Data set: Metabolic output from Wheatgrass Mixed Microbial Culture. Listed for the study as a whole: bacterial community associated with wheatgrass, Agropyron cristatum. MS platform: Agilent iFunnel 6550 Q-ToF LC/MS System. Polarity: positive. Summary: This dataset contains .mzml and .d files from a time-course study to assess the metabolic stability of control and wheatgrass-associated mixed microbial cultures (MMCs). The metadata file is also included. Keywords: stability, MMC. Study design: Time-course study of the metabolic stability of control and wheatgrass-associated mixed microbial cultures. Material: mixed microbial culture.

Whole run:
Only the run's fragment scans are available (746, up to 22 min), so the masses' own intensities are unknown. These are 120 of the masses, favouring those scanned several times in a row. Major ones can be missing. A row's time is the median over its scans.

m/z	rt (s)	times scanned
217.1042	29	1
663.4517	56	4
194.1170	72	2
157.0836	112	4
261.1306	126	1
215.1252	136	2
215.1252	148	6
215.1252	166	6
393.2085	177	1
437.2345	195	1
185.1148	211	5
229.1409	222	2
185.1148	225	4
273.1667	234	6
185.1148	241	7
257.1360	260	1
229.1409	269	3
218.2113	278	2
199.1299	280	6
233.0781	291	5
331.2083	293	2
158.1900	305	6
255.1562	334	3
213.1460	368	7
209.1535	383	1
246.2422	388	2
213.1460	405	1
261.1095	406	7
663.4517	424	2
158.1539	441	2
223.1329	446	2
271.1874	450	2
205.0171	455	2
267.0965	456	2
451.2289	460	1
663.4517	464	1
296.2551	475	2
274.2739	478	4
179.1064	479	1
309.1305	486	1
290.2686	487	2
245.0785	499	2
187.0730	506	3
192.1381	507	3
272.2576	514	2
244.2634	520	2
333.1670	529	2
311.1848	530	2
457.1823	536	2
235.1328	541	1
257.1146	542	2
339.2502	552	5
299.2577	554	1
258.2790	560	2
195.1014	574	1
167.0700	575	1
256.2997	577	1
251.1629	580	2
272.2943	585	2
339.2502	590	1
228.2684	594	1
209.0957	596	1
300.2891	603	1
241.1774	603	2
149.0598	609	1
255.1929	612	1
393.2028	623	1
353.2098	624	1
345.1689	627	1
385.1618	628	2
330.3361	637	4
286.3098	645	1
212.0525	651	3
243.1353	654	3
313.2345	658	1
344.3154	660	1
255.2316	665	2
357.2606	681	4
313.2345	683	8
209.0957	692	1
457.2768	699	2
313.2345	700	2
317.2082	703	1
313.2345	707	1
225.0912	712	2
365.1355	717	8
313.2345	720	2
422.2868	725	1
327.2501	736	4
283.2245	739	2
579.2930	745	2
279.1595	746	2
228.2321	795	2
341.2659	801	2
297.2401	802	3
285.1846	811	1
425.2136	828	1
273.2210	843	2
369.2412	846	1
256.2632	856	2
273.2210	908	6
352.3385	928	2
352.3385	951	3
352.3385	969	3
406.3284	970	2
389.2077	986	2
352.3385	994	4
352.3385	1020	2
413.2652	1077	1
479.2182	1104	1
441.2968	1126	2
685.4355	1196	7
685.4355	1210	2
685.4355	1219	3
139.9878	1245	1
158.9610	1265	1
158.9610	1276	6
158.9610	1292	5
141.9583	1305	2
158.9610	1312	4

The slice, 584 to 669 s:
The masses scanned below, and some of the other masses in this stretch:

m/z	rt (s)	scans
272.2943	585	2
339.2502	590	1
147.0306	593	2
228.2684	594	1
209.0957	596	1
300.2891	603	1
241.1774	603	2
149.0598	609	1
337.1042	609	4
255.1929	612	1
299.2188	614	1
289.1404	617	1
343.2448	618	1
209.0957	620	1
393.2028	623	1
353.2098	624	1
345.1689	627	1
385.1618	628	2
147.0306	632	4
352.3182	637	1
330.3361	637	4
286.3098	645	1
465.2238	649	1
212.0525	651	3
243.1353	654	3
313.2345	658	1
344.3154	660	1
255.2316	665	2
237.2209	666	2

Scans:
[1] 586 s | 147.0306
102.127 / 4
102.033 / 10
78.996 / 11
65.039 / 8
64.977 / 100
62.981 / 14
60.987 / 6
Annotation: Reads as inorganic or metal-containing ion. Confidence 0.80.

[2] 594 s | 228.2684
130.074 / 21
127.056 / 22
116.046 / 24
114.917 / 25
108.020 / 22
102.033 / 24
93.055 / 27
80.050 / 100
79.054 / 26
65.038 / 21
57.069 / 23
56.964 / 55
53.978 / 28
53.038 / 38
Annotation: Best ion formula, uncertain: C15H34N+. Some main peaks are unassigned, so the spectrum may be mixed.

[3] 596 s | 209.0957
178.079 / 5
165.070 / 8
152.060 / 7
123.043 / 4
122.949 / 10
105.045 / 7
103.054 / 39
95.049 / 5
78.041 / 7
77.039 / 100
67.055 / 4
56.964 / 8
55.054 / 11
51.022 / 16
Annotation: Likely formula C15H12O ([M+H]+, ion C15H13O+). Confidence 0.93.
Structure candidates for C15H12O [M+H]+, most likely first:
Chalcone, O=C(C=Cc1ccccc1)c1ccccc1: 11%
something else: 89%
Assigned peaks:
165.070 C13H9+ (C2H4O lost)
103.054 C8H7+
95.049 C6H7O+
77.039 C6H5+
67.055 C5H7+
55.054 C4H7+
51.022 C4H3+

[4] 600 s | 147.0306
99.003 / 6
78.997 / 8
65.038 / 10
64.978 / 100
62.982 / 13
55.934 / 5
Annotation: Reads as inorganic or metal-containing ion. Confidence 0.80.

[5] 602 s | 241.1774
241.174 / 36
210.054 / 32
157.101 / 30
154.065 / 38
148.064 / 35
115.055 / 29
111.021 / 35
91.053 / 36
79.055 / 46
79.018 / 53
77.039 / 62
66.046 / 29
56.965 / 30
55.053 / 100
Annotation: No confident match or formula.

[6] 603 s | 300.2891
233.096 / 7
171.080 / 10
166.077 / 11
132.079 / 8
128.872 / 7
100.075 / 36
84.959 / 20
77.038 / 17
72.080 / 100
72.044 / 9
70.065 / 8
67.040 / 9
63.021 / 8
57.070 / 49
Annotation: Composition C18H38NO2+; not identified further. Confidence 0.99.
Assigned peaks:
100.075 C5H10NO+
77.038 C6H5+
72.080 C4H10N+
72.044 C3H6NO+
70.065 C4H8N+
57.070 C4H9+

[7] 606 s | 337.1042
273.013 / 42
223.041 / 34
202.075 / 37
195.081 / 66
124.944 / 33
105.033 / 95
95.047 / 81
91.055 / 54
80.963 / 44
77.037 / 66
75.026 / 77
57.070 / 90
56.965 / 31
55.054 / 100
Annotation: Best ion formula, uncertain: C18H18NaO5+.

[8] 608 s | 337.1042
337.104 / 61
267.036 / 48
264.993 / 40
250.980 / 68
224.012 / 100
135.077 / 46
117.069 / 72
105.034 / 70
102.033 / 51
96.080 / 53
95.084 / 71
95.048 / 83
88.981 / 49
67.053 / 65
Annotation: By mass alone: 102.033 C7H4N+, 96.080 C6H10N+, 67.053 C5H7+.

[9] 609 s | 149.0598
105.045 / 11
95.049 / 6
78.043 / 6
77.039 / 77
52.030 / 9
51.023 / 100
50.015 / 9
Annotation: Composition C9H9O2+; not identified further. Confidence 0.99.
Assigned peaks:
95.049 C6H7O+ (C3H2O lost)
77.039 C6H5+ (C3H4O2 lost)
51.023 C4H3+ (C5H6O2 lost)

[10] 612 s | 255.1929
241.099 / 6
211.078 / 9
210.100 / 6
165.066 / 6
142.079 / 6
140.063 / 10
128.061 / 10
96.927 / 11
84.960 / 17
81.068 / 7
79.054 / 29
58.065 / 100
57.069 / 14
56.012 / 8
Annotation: By mass alone: 79.054 C6H7+.

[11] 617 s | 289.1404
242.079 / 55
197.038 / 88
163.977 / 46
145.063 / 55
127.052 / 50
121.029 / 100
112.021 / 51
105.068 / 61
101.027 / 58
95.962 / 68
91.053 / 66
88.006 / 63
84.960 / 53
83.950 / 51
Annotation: Best ion formula, uncertain: C15H22NaO4+. Some main peaks are unassigned, so the spectrum may be mixed.

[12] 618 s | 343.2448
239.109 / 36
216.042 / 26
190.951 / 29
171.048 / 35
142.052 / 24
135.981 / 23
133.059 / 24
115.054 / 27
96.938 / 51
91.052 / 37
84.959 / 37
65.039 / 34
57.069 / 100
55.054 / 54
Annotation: By mass alone: 115.054 C9H7+, 65.039 C5H5+, 55.054 C4H7+.

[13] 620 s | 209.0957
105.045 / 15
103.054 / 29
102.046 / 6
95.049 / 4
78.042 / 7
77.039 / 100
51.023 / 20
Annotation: Likely formula C15H12O ([M+H]+, ion C15H13O+). Confidence 0.95.
Structure candidates for C15H12O [M+H]+, most likely first:
Chalcone, O=C(C=Cc1ccccc1)c1ccccc1: 11%
something else: 89%
Assigned peaks:
103.054 C8H7+
95.049 C6H7O+
77.039 C6H5+
51.023 C4H3+

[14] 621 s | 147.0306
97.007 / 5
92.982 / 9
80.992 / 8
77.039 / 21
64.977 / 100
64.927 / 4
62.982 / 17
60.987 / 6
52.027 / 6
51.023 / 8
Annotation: Reads as inorganic or metal-containing ion. Confidence 0.80.

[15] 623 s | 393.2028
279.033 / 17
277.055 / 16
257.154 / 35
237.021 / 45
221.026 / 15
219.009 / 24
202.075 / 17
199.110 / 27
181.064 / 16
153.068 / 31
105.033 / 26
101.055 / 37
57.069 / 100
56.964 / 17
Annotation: By mass alone: 57.069 C4H9+.

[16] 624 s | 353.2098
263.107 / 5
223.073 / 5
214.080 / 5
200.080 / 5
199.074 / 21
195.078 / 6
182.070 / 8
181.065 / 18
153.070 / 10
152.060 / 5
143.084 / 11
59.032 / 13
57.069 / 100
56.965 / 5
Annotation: Ranked ion formulas (unconfirmed): C16H34O6P+, score 0.09. By mass alone: 57.069 C4H9+.

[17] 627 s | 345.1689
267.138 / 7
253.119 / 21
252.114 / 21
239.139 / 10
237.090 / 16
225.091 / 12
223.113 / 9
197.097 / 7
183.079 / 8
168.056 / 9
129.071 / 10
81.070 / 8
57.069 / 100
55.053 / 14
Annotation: Composition C20H25O5+; not identified further. Confidence 0.91.
Assigned peaks:
267.138 C18H19O2+ (C2H6O3 lost)
252.114 C17H16O2+•
225.091 C15H13O2+
197.097 C14H13O+
183.079 C13H11O+
81.070 C6H9+
57.069 C4H9+
55.053 C4H7+

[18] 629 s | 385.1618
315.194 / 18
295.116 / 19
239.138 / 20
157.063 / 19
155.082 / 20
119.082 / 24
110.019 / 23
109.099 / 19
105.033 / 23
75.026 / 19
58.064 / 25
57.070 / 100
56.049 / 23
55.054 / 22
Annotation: Likely formula C20H26O6 ([M+Na]+, ion C20H26NaO6+). Confidence 0.71.
Assigned peaks:
105.033 C7H5O+
57.070 C4H9+
55.054 C4H7+

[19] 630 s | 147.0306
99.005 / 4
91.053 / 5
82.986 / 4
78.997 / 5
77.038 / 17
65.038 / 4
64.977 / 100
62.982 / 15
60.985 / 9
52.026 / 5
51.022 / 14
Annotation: Reads as inorganic or metal-containing ion. Confidence 0.80.

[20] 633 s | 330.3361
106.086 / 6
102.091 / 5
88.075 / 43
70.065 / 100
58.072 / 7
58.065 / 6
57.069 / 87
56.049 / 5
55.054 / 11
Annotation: Composition C20H44NO2+; not identified further. Confidence 0.97.
Assigned peaks:
57.069 C4H9+
55.054 C4H7+

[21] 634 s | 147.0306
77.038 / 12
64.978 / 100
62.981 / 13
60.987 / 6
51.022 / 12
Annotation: Reads as inorganic or metal-containing ion. Confidence 0.80.

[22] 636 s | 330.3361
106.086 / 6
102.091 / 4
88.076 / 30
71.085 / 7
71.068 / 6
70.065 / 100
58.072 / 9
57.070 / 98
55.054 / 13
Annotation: Composition C20H44NO2+; not identified further. Confidence 0.97.
Assigned peaks:
71.085 C5H11+
57.070 C4H9+
55.054 C4H7+

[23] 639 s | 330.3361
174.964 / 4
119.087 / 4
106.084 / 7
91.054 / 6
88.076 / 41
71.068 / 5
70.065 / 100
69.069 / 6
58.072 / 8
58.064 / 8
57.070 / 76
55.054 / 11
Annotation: Composition C20H44NO2+; not identified further. Confidence 0.97.
Assigned peaks:
69.069 C5H9+
57.070 C4H9+
55.054 C4H7+

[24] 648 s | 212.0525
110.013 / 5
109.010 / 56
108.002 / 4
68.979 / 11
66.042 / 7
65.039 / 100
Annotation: Composition C13H10NS+; not identified further. Confidence 0.98. Likely class: Benzothiazoles.
Assigned peaks:
109.010 C6H5S+
68.979 C3HS+
65.039 C5H5+

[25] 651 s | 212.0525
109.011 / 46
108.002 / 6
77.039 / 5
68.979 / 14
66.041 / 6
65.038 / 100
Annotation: Composition C13H10NS+; not identified further. Confidence 0.98. Likely class: Benzothiazoles.
Assigned peaks:
109.011 C6H5S+
77.039 C6H5+
68.979 C3HS+
65.038 C5H5+

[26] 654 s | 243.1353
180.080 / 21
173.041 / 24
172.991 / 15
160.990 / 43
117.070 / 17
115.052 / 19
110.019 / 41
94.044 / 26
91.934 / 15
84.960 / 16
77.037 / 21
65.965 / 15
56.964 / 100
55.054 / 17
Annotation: By mass alone: 117.070 C9H9+, 55.054 C4H7+.

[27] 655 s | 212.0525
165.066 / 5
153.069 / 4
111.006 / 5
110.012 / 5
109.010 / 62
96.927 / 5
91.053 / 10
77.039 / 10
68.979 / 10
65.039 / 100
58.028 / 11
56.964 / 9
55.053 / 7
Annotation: Composition C13H10NS+; not identified further. Confidence 0.98.
Assigned peaks:
153.069 C12H9+ (CHNS lost)
109.010 C6H5S+
77.039 C6H5+
68.979 C3HS+
65.039 C5H5+

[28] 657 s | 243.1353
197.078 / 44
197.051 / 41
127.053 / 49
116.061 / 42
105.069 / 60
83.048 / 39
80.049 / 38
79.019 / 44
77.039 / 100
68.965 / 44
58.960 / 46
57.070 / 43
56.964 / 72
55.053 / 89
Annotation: By mass alone: 80.049 C5H6N+, 77.039 C6H5+, 57.070 C4H9+.

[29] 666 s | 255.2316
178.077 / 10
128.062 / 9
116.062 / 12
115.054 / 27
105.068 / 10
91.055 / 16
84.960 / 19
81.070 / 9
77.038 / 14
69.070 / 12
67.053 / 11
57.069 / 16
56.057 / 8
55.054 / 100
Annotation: Composition C16H31O2+; not identified further. Confidence 0.99.
Assigned peaks:
91.055 C7H7+
81.070 C6H9+
77.038 C6H5+
69.070 C5H9+
67.053 C5H7+
57.069 C4H9+
55.054 C4H7+

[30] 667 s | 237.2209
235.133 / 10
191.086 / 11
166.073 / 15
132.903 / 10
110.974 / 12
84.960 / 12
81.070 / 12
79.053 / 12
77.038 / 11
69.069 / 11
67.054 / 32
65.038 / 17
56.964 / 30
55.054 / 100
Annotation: Composition C16H29O+; not identified further. Confidence 0.93.
Assigned peaks:
81.070 C6H9+
79.053 C6H7+
77.038 C6H5+
67.054 C5H7+
65.038 C5H5+
55.054 C4H7+

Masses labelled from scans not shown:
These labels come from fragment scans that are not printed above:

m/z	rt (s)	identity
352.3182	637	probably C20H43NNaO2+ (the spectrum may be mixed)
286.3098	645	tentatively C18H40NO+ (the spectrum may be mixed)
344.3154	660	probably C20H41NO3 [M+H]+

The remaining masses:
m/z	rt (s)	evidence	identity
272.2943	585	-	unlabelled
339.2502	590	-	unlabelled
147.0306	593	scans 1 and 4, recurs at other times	probably an inorganic or metal-containing ion (perhaps background, or a peak's tail)
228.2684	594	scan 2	tentatively C15H34N+ (the spectrum may be mixed)
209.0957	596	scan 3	probably C15H12O [M+H]+
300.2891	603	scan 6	C18H38NO2+
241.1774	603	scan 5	unlabelled
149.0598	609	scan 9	C9H9O2+
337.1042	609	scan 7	tentatively C18H18NaO5+
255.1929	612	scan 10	unlabelled
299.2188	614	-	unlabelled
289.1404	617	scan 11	tentatively C15H22NaO4+ (the spectrum may be mixed)
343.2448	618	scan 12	unlabelled
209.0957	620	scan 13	probably C15H12O [M+H]+
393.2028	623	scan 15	unlabelled
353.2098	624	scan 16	unlabelled
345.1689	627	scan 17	C20H25O5+
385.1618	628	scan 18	probably C20H26O6 [M+Na]+
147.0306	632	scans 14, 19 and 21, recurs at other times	probably an inorganic or metal-containing ion (perhaps background, or a peak's tail)
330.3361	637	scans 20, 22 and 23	C20H44NO2+
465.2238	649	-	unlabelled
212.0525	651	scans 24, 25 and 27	C13H10NS+
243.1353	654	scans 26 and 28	unlabelled
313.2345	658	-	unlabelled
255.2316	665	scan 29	C16H31O2+
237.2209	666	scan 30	C16H29O+